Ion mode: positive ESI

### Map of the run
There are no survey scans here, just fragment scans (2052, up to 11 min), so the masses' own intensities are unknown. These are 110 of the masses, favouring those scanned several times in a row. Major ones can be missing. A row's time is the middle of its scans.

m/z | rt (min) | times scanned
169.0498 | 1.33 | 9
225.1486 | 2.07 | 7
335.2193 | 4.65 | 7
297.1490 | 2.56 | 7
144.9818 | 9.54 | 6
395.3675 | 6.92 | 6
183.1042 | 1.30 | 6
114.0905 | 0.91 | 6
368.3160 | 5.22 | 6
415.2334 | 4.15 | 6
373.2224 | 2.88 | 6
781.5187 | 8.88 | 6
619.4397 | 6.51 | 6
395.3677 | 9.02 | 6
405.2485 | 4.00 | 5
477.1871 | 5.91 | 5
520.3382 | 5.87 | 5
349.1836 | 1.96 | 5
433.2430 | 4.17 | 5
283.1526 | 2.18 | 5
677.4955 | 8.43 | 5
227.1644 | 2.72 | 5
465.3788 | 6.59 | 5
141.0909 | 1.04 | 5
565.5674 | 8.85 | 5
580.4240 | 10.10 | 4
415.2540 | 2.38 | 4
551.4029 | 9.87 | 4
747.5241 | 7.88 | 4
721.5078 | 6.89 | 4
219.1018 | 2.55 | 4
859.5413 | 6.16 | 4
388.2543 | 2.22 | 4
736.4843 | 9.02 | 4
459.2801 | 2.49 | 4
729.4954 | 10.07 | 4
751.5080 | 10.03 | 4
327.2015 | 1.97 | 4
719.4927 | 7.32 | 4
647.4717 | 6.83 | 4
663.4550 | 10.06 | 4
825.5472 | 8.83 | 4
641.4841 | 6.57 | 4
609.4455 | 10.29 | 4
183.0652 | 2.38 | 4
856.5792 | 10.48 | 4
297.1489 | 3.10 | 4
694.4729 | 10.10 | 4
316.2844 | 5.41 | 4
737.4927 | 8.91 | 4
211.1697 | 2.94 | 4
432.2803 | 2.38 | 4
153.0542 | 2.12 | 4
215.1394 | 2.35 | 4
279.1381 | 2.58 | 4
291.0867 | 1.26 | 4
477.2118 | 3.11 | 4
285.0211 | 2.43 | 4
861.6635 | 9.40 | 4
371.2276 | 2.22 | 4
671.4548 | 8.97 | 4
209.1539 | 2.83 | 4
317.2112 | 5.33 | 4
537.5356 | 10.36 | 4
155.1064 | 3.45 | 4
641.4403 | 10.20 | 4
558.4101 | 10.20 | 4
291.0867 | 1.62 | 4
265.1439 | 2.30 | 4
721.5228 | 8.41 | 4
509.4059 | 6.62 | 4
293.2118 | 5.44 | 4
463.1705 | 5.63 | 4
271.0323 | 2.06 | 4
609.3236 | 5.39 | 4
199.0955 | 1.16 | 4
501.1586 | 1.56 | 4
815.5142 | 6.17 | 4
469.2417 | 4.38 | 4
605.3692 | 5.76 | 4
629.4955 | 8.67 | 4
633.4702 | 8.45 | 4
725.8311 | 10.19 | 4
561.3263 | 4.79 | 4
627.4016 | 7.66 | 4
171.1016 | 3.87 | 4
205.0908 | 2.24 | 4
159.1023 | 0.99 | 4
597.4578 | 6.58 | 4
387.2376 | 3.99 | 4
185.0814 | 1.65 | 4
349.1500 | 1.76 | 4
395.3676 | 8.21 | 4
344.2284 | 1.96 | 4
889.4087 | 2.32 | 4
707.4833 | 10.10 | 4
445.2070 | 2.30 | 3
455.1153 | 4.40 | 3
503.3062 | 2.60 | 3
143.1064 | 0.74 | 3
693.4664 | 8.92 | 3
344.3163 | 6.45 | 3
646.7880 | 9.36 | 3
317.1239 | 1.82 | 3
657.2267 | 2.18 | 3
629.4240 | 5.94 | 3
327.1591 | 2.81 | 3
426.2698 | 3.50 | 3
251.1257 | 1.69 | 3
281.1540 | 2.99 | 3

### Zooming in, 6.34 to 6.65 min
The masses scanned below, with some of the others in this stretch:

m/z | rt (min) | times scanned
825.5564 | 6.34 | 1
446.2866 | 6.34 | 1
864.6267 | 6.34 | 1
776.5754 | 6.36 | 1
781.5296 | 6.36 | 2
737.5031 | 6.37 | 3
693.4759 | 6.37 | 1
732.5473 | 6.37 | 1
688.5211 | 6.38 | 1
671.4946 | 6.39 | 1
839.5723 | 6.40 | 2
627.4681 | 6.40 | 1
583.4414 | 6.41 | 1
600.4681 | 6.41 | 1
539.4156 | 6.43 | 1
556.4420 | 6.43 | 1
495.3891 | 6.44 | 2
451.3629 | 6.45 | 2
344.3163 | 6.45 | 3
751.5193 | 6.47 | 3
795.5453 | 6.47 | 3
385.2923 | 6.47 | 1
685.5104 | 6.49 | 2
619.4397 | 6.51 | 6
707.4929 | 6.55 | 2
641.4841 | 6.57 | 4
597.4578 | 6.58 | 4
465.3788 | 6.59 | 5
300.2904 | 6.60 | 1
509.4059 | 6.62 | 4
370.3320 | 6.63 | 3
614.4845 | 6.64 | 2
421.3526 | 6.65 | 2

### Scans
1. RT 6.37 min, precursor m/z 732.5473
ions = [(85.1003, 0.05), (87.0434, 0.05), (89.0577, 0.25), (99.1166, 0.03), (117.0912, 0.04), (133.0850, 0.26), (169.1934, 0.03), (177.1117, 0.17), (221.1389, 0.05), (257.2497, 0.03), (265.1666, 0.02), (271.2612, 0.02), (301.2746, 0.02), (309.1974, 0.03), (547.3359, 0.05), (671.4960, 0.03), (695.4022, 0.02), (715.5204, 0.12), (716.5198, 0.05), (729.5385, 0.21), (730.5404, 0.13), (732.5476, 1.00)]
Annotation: Ion C36H78NO13+, likely [M+NH4]+ of C36H74O13; structure open. (p = 0.83). Likely class: Organooxygen compounds.
Possible structures for C36H74O13 [M+NH4]+ (probability):
- CCCCCCCCCCCCOCCOCCOCCOCCOCCOCCOCCOCCOCCOCCOCCOCCO (0.48)
- CCCCCCOCCOCCOCCOCCOCCOCCOCCOCCOCCOCCOCCOCCOCCCCCC (0.04)
- CCCCCCCOCCOCCOCCOCCOCCOCCOCCOCCOCCOCCOCCOCCOCCCCC (0.03)
- none of these (0.45)

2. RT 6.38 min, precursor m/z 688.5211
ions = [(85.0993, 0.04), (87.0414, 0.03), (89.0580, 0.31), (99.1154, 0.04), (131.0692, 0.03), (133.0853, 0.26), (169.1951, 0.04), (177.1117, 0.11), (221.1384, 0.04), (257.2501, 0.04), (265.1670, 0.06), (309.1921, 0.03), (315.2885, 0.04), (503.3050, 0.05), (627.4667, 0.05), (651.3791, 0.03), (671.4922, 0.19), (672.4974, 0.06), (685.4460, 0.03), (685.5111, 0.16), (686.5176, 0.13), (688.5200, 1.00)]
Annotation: Ion formula C34H74NO12+; adduct and structure open.

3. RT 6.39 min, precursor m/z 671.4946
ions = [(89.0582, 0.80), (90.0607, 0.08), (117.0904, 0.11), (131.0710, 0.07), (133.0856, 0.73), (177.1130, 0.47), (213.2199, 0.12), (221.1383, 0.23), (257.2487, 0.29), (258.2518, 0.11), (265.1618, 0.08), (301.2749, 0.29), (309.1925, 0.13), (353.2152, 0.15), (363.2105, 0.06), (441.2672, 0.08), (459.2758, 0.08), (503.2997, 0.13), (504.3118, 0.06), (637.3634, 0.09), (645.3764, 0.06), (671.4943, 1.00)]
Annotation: Ion C34H71O12+, likely [M+H]+ of C34H70O12; structure open. A better scan would help confirm this. (p = 0.76).
Possible structures for C34H70O12 [M+H]+ (probability):
- CCCCCCCCCCCCOCCOCCOCCOCCOCCOCCOCCOCCOCCOCCOCCO (0.31)
- CCCCCCCOCCOCCOCCOCCOCCOCCOCCOCCOCCOCCOCCOCCCCC (0.07)
- none of these (0.62)

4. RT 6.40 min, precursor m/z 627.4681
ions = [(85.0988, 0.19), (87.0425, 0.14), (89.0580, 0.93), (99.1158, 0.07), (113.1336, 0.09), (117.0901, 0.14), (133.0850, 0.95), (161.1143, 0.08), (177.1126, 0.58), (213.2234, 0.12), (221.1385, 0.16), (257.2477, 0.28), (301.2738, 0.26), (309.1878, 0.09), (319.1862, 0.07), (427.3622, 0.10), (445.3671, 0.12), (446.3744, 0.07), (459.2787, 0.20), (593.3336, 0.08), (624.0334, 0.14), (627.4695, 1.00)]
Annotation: Tentatively CCCCCCCCCCCCOCCOCCOCCOCCOCCOCCOCCOCCOCCOCCO or a related isomer (C32H66O11, [M+H]+). (p = 0.51). Likely class: Organooxygen compounds. A better scan would help confirm this.
Possible structures for C32H66O11 [M+H]+ (probability):
- CCCCCCCCCCCCOCCOCCOCCOCCOCCOCCOCCOCCOCCOCCO (0.34)
- none of these (0.66)

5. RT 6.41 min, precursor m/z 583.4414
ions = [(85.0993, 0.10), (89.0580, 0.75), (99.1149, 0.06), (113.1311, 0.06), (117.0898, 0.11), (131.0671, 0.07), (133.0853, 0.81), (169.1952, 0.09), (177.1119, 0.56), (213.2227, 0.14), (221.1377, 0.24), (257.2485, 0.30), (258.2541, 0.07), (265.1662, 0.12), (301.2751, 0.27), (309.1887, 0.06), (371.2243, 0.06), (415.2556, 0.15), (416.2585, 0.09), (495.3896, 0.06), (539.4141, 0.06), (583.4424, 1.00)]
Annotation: Tentatively Polidocanol, CCCCCCCCCCCCOCCOCCOCCOCCOCCOCCOCCOCCOCCO or a related isomer (C30H62O10, [M+H]+). (p = 0.58) Likely class: Organooxygen compounds.

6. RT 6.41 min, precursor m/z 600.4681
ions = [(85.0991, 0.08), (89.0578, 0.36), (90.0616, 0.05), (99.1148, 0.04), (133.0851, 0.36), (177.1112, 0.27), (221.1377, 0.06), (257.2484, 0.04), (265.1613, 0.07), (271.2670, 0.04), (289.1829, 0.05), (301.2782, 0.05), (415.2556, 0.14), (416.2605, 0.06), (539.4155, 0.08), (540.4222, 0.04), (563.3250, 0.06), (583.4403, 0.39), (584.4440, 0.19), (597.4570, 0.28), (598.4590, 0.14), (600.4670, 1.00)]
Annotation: Comes out with scan 5, and together they fit one molecule, C30H62O10, as [M+H]+ there and [M+NH4]+ here. That would make the ion C30H66NO10+.

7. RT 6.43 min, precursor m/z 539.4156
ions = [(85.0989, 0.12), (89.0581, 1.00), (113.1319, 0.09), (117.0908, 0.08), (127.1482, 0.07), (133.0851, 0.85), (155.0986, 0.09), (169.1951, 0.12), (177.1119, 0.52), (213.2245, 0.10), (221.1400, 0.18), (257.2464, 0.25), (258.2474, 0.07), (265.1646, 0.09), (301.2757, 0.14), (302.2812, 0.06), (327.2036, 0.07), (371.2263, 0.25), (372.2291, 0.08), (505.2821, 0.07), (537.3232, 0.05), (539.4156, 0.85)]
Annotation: Ion formula C28H59O9+; adduct and structure open. (p = 0.99) Likely class: Organooxygen compounds.

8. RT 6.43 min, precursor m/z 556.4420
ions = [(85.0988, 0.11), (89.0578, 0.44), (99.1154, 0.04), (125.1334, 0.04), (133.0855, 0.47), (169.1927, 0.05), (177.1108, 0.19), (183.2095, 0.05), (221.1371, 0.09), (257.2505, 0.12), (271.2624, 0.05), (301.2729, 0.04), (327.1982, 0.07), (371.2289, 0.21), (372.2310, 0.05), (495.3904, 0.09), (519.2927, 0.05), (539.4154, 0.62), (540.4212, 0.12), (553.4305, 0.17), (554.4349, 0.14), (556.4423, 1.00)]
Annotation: Ion formula C28H62NO9+; adduct and structure open. Another ion of the same compound would help confirm this.

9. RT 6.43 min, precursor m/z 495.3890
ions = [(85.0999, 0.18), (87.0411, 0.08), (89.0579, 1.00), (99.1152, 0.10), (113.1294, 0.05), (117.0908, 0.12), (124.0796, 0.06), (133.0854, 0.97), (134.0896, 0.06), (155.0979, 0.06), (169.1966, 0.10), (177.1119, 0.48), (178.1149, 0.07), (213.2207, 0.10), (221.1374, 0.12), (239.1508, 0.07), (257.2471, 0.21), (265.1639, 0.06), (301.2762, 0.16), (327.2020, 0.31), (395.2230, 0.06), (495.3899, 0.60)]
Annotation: Tentative composition C26H55O8+. Another ion of the same compound would help confirm this. (p = 0.88)

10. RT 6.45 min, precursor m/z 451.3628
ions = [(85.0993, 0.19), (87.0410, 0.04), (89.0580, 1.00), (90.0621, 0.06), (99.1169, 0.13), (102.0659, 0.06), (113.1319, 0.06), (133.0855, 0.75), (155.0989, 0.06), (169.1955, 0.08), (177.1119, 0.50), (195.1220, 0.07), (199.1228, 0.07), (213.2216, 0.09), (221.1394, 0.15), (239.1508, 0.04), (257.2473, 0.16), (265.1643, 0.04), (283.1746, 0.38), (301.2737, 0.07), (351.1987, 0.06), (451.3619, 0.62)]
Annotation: Ion C24H51O7+, likely [M+H]+ of C24H50O7; structure open. (p = 0.98). Likely class: Organooxygen compounds.
Possible structures for C24H50O7 [M+H]+ (probability):
- Hexaethylene glycol monododecyl ether, CCCCCCCCCCCCOCCOCCOCCOCCOCCOCCO (0.46)
- none of these (0.54)

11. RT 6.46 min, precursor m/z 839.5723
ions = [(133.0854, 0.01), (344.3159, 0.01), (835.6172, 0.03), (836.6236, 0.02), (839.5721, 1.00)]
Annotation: Tentative composition C41H84NaO15+. Another ion of the same compound would help confirm this.

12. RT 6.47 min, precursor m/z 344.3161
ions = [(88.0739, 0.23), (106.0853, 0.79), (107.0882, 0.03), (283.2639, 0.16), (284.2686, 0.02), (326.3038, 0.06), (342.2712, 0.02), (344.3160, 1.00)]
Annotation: Ion formula C20H42NO3+; adduct and structure open. A better scan would help confirm this. (p = 0.98).
Possible structures for C20H41NO3 [M+H]+ (probability):
- N,N-bis(2-hydroxyethyl)hexadecanamide, CCCCCCCCCCCCCCCC(=O)N(CCO)CCO (0.18)
- none of these (0.82)

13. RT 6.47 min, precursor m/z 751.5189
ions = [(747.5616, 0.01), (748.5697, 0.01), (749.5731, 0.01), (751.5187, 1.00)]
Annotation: Ion formula C37H76NaO13+; adduct and structure open. Another ion of the same compound would help confirm this.

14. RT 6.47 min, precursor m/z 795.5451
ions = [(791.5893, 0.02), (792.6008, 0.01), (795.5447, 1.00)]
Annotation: Tentative composition C39H80NaO14+. Another ion of the same compound would help confirm this.

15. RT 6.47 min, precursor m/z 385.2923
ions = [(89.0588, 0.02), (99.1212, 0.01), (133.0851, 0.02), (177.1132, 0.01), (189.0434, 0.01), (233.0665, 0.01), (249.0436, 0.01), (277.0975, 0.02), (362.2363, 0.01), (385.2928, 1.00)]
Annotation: [M+Na]+ of C20H42O5; probably 3,6,9,12-Tetraoxatetracosan-1-ol, CCCCCCCCCCCCOCCOCCOCCOCCO or a near isomer.

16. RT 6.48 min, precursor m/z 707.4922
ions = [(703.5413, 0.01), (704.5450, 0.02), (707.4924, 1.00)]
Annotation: Tentative composition C46H69NaO2P+. A better scan would help confirm this.

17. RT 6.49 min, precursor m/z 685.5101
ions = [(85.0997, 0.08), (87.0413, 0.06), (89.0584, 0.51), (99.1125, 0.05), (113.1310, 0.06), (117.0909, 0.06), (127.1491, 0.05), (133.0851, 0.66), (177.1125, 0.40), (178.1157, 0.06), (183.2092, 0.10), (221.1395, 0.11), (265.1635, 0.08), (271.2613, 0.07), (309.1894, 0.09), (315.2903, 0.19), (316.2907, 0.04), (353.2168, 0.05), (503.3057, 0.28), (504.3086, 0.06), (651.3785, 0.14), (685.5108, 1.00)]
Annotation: Ion C35H73O12+, likely [M+H]+ of C35H72O12; structure open. (p = 0.78). Likely class: Organooxygen compounds. A better scan would help confirm this.
Possible structures for C35H72O12 [M+H]+ (probability):
- CCCCCCCCCCCCCOCCOCCOCCOCCOCCOCCOCCOCCOCCOCCOCCO (0.23)
- none of these (0.77)

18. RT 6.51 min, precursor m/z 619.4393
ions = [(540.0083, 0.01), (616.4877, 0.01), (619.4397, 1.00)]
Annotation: Tentative composition C31H64NaO10+. Another ion of the same compound would help confirm this.

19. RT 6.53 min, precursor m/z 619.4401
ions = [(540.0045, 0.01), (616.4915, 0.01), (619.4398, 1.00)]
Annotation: Tentative composition C31H64NaO10+. Another ion of the same compound would help confirm this.

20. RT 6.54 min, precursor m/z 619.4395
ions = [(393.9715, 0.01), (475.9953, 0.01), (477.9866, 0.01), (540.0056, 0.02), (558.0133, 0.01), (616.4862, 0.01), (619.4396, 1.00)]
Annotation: Ion formula C31H64NaO10+; adduct and structure open. Another ion of the same compound would help confirm this.

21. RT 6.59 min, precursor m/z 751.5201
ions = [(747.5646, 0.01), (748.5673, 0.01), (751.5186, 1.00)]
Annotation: Tentative composition C37H76NaO13+. Another ion of the same compound would help confirm this.

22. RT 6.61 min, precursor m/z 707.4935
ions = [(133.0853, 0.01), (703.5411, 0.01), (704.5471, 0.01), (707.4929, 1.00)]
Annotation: Comes out with scan 17, and the two masses fit one molecule, C35H72O12, as [M+H]+ there and [M+Na]+ here. So this ion is probably C35H72NaO12+.

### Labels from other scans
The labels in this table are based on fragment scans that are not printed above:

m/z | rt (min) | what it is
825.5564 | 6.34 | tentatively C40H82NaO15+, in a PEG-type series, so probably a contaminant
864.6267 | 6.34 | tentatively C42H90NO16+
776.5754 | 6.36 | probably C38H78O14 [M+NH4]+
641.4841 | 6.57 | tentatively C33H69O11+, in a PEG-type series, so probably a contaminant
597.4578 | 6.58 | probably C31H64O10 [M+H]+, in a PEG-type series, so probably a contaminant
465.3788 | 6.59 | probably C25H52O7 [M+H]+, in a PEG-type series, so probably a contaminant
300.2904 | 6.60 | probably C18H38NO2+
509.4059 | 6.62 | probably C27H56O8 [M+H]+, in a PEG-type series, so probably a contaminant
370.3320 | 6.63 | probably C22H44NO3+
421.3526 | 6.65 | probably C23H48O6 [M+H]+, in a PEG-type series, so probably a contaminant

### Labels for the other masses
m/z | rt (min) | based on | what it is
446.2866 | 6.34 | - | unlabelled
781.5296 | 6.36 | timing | probably [M+Na]+ of the molecule that gives 776.5754 (C38H78O14)
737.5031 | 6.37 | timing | probably [M+Na]+ of the molecule that gives 732.5473 (C36H74O13)
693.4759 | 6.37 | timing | probably [M+Na]+ of the molecule that gives 671.4946 (C34H70O12), in a PEG-type series, so probably a contaminant
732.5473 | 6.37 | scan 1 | probably C36H74O13 [M+NH4]+
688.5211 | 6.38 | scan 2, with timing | probably [M+NH4]+ of the molecule that gives 671.4946 (C34H70O12), in a PEG-type series, so probably a contaminant
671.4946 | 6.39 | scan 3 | probably C34H70O12 [M+H]+, in a PEG-type series, so probably a contaminant
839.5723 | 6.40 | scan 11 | tentatively C41H84NaO15+
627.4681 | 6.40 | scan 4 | tentatively CCCCCCCCCCCCOCCOCCOCCOCCOCCOCCOCCOCCOCCOCCO or an isomer, C32H66O11 [M+H]+, usually a lab contaminant
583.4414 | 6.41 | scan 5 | tentatively Polidocanol or an isomer, C30H62O10 [M+H]+, usually a lab contaminant
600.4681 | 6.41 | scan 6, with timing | probably [M+NH4]+ of the molecule that gives 583.4414 (tentatively Polidocanol or an isomer), usually a lab contaminant
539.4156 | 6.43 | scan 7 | C28H59O9+, in a PEG-type series, so probably a contaminant
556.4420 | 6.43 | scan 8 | probably C28H62NO9+
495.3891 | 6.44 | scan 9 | tentatively C26H55O8+, in a PEG-type series, so probably a contaminant
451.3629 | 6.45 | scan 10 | probably C24H50O7 [M+H]+, in a PEG-type series, so probably a contaminant
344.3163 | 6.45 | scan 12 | probably C20H42NO3+
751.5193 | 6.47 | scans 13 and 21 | probably C37H76NaO13+
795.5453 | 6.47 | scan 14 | tentatively C39H80NaO14+
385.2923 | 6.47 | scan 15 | likely 3,6,9,12-Tetraoxatetracosan-1-ol or an isomer, C20H42O5 [M+Na]+, usually a lab contaminant
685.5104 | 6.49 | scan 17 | probably C35H72O12 [M+H]+, in a PEG-type series, so probably a contaminant
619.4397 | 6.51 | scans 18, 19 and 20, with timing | probably [M+Na]+ of the molecule that gives 597.4578 (C31H64O10), in a PEG-type series, so probably a contaminant
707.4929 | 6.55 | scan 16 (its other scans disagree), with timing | tentatively C46H69NaO2P+, though it may just be [M+Na]+ of the molecule that gives 685.5104 (C35H72O12)
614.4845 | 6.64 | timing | probably [M+NH4]+ of the molecule that gives 597.4578 (C31H64O10), in a PEG-type series, so probably a contaminant

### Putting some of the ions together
- At 6.36 min, 2 masses probably come from one molecule, C38H78O14: 776.5754 [M+NH4]+ and 781.5296 [M+Na]+.
- At 6.37 min, 2 masses probably come from one molecule, C36H74O13: 732.5473 [M+NH4]+ and 737.5031 [M+Na]+.
- At 6.39 min, 3 masses probably come from one molecule, C34H70O12, in a PEG-type series, so probably a contaminant: 671.4946 [M+H]+, 693.4759 [M+Na]+ and 688.5211 [M+NH4]+.
- At 6.41 min, 2 masses probably come from one molecule, tentatively Polidocanol or an isomer (C30H62O10), usually a lab contaminant: 583.4414 [M+H]+ and 600.4681 [M+NH4]+.
- At 6.58 min, 3 masses probably come from one molecule, C31H64O10, in a PEG-type series, so probably a contaminant: 597.4578 [M+H]+, 619.4397 [M+Na]+ and 614.4845 [M+NH4]+.